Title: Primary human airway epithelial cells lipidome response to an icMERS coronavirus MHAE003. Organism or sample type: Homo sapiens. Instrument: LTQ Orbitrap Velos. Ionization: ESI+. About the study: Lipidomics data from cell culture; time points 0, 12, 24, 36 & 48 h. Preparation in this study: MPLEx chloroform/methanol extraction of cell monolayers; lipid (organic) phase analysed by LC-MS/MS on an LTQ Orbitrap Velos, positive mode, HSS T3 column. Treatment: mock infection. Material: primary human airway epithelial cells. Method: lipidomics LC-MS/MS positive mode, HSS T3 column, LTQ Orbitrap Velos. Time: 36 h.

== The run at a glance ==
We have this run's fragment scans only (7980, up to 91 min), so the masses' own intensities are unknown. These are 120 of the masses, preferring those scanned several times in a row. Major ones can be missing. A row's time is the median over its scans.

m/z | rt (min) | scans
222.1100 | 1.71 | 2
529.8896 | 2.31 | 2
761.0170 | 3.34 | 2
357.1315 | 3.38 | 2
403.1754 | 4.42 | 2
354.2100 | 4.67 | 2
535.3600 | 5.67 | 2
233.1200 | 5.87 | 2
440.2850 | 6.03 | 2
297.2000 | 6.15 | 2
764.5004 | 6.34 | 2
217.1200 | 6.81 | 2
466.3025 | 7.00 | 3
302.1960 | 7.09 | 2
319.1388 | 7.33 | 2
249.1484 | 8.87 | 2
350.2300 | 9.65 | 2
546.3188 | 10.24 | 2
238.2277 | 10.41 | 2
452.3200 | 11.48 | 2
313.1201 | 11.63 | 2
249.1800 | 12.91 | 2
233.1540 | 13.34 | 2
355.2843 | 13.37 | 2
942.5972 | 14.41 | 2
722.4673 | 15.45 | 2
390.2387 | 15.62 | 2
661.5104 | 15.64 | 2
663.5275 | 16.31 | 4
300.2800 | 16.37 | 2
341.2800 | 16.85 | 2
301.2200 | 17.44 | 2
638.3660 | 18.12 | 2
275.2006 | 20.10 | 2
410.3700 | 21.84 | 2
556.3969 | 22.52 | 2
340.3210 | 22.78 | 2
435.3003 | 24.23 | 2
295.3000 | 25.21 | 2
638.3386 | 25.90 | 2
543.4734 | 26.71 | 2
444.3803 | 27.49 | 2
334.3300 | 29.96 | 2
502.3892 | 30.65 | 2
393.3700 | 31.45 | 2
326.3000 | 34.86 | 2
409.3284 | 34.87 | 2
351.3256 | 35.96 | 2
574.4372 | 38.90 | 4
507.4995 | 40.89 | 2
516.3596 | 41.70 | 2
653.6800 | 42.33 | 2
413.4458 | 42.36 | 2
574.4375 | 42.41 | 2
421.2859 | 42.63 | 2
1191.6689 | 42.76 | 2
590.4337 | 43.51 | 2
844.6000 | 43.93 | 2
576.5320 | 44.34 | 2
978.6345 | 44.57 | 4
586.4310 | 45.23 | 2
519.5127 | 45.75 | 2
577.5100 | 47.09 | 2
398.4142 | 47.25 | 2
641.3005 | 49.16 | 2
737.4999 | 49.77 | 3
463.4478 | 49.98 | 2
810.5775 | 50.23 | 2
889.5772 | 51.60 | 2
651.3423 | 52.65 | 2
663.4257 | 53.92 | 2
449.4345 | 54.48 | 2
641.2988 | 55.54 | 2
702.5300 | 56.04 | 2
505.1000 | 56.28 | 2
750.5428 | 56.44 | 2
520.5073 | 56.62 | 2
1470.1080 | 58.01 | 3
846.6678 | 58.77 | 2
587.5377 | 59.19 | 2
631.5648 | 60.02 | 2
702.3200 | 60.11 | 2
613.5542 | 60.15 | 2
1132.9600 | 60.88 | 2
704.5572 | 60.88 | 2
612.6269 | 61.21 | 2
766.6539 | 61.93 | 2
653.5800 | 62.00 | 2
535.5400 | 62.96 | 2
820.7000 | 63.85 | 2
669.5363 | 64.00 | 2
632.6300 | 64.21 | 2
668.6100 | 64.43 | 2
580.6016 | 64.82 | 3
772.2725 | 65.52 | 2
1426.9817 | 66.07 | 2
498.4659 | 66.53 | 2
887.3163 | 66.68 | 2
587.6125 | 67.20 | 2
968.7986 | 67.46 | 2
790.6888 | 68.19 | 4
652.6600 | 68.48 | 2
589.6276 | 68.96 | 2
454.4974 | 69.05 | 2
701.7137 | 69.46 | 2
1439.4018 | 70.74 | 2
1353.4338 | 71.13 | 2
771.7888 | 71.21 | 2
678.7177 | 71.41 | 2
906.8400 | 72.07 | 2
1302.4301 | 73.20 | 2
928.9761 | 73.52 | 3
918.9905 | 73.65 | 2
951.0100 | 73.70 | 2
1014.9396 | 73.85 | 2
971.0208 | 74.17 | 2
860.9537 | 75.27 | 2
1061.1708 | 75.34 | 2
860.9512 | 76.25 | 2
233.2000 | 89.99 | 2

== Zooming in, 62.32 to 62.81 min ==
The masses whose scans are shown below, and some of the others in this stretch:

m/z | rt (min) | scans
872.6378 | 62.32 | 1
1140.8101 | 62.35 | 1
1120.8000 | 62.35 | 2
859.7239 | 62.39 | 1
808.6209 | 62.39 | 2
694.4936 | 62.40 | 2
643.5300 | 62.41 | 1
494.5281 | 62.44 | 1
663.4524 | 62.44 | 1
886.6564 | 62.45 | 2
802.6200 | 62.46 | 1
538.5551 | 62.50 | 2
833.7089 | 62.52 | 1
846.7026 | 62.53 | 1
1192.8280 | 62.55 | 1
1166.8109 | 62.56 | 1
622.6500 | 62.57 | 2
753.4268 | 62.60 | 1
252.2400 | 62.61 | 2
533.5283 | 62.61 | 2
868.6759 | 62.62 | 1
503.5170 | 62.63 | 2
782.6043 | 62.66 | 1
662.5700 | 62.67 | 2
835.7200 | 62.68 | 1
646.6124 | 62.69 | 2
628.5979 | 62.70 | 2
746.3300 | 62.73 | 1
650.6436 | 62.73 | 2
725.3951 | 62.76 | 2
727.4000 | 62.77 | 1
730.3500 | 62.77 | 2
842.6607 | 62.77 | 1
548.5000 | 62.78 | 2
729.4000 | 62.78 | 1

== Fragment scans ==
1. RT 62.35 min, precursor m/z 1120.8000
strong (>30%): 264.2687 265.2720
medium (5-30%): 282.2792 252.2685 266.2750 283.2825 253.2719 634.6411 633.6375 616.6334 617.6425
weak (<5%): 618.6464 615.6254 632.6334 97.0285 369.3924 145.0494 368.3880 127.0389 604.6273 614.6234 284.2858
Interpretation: [M+H-H2O]+ of C60H113NO18; a weak lead is CCCCCCCCCCCCCC=CC(O)C(COC1OC(CO)C(OC2OC(CO)C(OC3OC(CO)C(O)C(O)C3O)C(O)C2O)C(O)C1O)NC(=O)CCCCCCCCCCCCCCCCCCCCCCC or something close to it. What was isolated is the M+2 isotope of that ion.

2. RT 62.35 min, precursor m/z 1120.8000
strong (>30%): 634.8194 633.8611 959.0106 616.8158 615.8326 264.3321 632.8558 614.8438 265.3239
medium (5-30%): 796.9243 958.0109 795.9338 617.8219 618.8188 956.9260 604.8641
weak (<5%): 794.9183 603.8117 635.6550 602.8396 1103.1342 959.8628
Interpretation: Ion formula probably C60H112NO17+. What was isolated is the M+2 isotope of that ion.

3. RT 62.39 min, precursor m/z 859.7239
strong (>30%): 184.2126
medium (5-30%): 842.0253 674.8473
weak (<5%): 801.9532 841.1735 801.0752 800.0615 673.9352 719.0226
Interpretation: Ion formula probably C49H100N2O7P+. This scan alone may not settle the call. Some main peaks are unassigned, so the spectrum may be mixed.

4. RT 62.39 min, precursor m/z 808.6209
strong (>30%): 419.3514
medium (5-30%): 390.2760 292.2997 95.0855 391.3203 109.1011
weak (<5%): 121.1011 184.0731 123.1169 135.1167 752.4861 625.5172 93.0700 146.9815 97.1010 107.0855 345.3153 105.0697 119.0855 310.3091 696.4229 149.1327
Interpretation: Ion formula probably C47H87NO7P+.
Peak formulas, by exact mass:
- 95.0855: C7H11+
- 109.1011: C8H13+
- 292.2997: C20H38N+
- 390.2760: C20H41NO4P+
- 391.3203: C25H43O3+
- 419.3514: C27H47O3+

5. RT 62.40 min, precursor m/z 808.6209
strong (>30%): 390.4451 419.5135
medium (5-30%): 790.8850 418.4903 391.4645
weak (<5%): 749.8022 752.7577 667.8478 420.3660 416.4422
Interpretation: Ion formula probably C47H87NO7P+. This scan alone may not settle the call. Some main peaks are unassigned, so the spectrum may be mixed.

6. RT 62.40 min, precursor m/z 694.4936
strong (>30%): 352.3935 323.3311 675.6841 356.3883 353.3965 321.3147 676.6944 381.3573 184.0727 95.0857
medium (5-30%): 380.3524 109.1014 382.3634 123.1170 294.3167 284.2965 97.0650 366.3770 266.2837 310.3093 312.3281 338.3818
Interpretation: By mass alone: 123.1170 C9H15+, 109.1014 C8H13+, 97.0650 C6H9O+, 95.0857 C7H11+.

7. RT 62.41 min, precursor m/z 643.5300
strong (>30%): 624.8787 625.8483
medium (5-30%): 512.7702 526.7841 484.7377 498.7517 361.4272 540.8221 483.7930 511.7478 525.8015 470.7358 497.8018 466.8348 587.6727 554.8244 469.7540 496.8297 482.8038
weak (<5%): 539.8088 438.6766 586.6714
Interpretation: Reads as inorganic or metal-containing ion.

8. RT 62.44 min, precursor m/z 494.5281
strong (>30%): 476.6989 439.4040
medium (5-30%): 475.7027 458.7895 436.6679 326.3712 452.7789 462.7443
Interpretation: Reads as inorganic or metal-containing ion.

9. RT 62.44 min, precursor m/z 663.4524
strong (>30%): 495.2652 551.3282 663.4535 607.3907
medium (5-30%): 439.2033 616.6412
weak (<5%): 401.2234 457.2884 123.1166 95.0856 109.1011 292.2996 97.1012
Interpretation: [M+H]+ of C42H63O4P, probably Tris(2,4-di-tert-butylphenyl)phosphate, CC(C)(C)c1ccc(OP(=O)(Oc2ccc(C(C)(C)C)cc2C(C)(C)C)Oc2ccc(C(C)(C)C)cc2C(C)(C)C)c(C(C)(C)C)c1.
Peak formulas, by exact mass:
- 401.2234: C24H34O3P+
- 439.2033: C26H32O4P+
- 495.2652: C30H40O4P+
- 551.3282: C34H48O4P+
- 607.3907: C38H56O4P+ loss of C4H8
- 663.4535: C42H64O4P+ (precursor)
Chance of each structure for C42H63O4P [M+H]+:
- Tris(2,4-di-tert-butylphenyl)phosphate, CC(C)(C)c1ccc(OP(=O)(Oc2ccc(C(C)(C)C)cc2C(C)(C)C)Oc2ccc(C(C)(C)C)cc2C(C)(C)C)c(C(C)(C)C)c1 80%
- tris(3,5-ditert-butylphenyl) phosphate, CC(C)(C)c1cc(OP(=O)(Oc2cc(C(C)(C)C)cc(C(C)(C)C)c2)Oc2cc(C(C)(C)C)cc(C(C)(C)C)c2)cc(C(C)(C)C)c1 4%
- not listed 16%

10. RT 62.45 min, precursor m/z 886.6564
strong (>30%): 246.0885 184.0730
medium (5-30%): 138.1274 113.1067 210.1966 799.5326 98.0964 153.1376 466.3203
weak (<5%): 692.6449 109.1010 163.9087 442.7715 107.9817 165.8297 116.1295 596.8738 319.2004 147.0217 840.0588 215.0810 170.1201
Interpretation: By mass alone: 138.1274 C9H16N+, 113.1067 C6H13N2+, 98.0964 C6H12N+.

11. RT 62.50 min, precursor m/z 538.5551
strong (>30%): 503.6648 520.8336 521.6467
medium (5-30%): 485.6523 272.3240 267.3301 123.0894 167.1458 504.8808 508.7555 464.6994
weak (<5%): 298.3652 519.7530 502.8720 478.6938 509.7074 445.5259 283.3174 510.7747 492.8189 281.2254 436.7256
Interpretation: The ion is C35H72NO2+. This scan alone may not settle the call. Some main peaks are unassigned, so the spectrum may be mixed.

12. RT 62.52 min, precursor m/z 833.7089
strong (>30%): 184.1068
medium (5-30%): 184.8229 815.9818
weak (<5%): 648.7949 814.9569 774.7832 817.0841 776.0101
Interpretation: Ion formula probably C47H98N2O7P+. This scan alone may not settle the call. Some main peaks are unassigned, so the spectrum may be mixed.

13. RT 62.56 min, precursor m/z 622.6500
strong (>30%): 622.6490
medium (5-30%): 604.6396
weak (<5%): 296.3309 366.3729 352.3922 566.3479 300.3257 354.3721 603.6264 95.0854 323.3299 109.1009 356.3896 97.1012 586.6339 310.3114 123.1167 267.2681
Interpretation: Reads as inorganic or metal-containing ion. This scan alone may not settle the call.

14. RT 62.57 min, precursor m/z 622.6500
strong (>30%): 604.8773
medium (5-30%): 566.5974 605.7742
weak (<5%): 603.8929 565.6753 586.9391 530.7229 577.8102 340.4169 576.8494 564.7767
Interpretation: Reads as inorganic or metal-containing ion.

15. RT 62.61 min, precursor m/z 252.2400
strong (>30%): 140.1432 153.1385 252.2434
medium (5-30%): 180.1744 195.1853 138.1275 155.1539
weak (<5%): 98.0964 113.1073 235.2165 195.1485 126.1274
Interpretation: C15H30N3+; most likely C15H29N3 as [M+H]+. No structure assigned.
Peak formulas, by exact mass:
- 98.0964: C6H12N+
- 138.1275: C9H16N+
- 140.1432: C9H18N+
- 153.1385: C9H17N2+ loss of C6H13N
- 155.1539: C9H19N2+ loss of C6H11N
- 180.1744: C12H22N+ loss of C3H8N2
- 195.1853: C12H23N2+ loss of C3H7N
- 252.2434: C15H30N3+ (precursor)

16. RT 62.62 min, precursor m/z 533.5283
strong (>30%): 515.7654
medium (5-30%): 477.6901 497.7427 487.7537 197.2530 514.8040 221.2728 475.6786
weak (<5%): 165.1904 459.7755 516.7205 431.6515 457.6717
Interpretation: The ion is C36H69O2+. This scan alone may not settle the call. Some main peaks are unassigned, so the spectrum may be mixed.

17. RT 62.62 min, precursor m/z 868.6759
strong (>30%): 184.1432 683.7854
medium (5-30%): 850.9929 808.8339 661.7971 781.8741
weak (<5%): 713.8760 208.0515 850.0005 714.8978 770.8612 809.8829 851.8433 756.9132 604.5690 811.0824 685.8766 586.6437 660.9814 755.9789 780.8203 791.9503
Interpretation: Ion formula probably C50H95NO8P+. This scan alone may not settle the call. Some main peaks are unassigned, so the spectrum may be mixed.

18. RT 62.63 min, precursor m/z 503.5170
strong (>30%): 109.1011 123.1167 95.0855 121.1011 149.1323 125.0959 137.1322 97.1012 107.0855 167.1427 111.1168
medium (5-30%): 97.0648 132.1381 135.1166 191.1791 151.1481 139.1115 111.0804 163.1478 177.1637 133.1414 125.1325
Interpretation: By mass alone: 163.1478 C12H19+, 151.1481 C11H19+, 149.1323 C11H17+, 137.1322 C10H17+, 135.1166 C10H15+, 132.1381 C7H18NO+, 125.1325 C9H17+, 123.1167 C9H15+, 121.1011 C9H13+, 111.1168 C8H15+, 109.1011 C8H13+, 107.0855 C8H11+, 97.1012 C7H13+, 95.0855 C7H11+.

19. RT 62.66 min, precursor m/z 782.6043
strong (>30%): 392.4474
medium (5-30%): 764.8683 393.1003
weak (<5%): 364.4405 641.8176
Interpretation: Ion formula probably C45H85NO7P+. This scan alone may not settle the call. Some main peaks are unassigned, so the spectrum may be mixed.

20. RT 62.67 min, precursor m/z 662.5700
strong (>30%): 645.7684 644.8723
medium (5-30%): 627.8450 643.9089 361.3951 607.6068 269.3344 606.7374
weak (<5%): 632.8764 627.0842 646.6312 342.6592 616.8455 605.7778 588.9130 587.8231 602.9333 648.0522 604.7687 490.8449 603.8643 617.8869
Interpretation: Reads as inorganic or metal-containing ion.

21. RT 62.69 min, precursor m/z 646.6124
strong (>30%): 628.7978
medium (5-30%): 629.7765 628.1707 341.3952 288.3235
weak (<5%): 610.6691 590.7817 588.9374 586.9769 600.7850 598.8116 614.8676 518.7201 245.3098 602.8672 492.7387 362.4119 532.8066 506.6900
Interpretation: Reads as inorganic or metal-containing ion.

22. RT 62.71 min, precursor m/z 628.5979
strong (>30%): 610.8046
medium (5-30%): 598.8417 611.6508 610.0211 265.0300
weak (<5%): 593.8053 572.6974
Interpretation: Reads as inorganic or metal-containing ion. This scan alone may not settle the call.

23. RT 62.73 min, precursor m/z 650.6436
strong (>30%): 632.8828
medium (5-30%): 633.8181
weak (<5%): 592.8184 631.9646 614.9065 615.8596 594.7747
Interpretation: Ion formula probably C42H84NO3+. Some main peaks are unassigned, so the spectrum may be mixed.

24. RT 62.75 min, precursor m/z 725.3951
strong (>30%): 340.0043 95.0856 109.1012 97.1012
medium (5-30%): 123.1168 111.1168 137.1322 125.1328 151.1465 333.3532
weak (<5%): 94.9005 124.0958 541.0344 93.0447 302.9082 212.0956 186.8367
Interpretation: By mass alone: 137.1322 C10H17+, 125.1328 C9H17+, 123.1168 C9H15+, 111.1168 C8H15+, 109.1012 C8H13+, 97.1012 C7H13+, 95.0856 C7H11+.

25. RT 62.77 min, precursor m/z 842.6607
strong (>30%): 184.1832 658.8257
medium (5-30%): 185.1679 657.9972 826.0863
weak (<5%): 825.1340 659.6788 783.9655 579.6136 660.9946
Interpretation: Ion formula probably C48H93NO8P+. This scan alone may not settle the call.

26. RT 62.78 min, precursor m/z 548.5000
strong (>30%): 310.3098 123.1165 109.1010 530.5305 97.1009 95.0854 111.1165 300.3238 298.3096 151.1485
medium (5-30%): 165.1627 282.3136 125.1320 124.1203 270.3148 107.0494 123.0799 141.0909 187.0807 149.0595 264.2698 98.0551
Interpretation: Ion formula probably C35H66NO3+.
Peak formulas, by exact mass:
- 95.0854: C7H11+
- 97.1009: C7H13+
- 107.0494: C7H7O+
- 109.1010: C8H13+
- 111.1165: C8H15+
- 123.0799: C8H11O+
- 123.1165: C9H15+
- 125.1320: C9H17+
- 141.0909: C8H13O2+
- 149.0595: C9H9O2+
- 151.1485: C11H19+
- 165.1627: C12H21+
- 264.2698: C18H34N+
- 270.3148: C18H40N+
- 298.3096: C19H40NO+
- 310.3098: C20H40NO+

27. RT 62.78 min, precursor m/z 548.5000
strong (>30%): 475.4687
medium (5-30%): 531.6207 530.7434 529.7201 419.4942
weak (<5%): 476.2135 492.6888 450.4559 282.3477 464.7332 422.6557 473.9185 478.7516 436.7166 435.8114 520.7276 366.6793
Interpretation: Reads as inorganic or metal-containing ion.

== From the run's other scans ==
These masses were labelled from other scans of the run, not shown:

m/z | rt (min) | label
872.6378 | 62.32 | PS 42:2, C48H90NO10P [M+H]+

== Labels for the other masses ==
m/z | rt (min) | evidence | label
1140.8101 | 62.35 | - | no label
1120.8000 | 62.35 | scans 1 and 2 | perhaps an isotope peak of C60H112NO17+
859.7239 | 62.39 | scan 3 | tentatively C49H100N2O7P+ (the spectrum may be mixed)
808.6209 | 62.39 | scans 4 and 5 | tentatively C47H87NO7P+
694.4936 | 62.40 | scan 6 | no label
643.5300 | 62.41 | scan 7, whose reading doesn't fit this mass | no label
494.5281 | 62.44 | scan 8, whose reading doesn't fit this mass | no label
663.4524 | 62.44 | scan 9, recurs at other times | likely Tris(2,4-di-tert-butylphenyl)phosphate, C42H63O4P [M+H]+, usually a lab contaminant (perhaps background, or a peak's tail)
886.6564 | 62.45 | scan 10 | no label
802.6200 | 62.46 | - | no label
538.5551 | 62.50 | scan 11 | probably C35H72NO2+ (the spectrum may be mixed)
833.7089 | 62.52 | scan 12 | tentatively C47H98N2O7P+ (the spectrum may be mixed)
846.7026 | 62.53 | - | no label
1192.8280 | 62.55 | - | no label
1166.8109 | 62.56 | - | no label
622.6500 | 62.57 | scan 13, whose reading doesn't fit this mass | no label
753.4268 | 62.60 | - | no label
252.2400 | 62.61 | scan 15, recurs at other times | probably C15H29N3 [M+H]+ (perhaps background, or a peak's tail)
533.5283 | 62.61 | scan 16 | probably C36H69O2+ (the spectrum may be mixed)
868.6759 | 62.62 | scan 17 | tentatively C50H95NO8P+ (the spectrum may be mixed)
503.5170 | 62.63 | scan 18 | no label
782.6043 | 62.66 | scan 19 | tentatively C45H85NO7P+ (the spectrum may be mixed)
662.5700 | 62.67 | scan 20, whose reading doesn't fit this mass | no label
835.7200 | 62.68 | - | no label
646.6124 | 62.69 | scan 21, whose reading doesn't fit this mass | no label
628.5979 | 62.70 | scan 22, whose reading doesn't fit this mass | no label
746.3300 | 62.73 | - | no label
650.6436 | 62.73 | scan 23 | tentatively C42H84NO3+ (the spectrum may be mixed)
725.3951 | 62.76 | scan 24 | no label
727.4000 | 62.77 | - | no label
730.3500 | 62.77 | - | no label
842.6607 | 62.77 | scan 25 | tentatively C48H93NO8P+
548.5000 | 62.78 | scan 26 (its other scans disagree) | tentatively C35H66NO3+
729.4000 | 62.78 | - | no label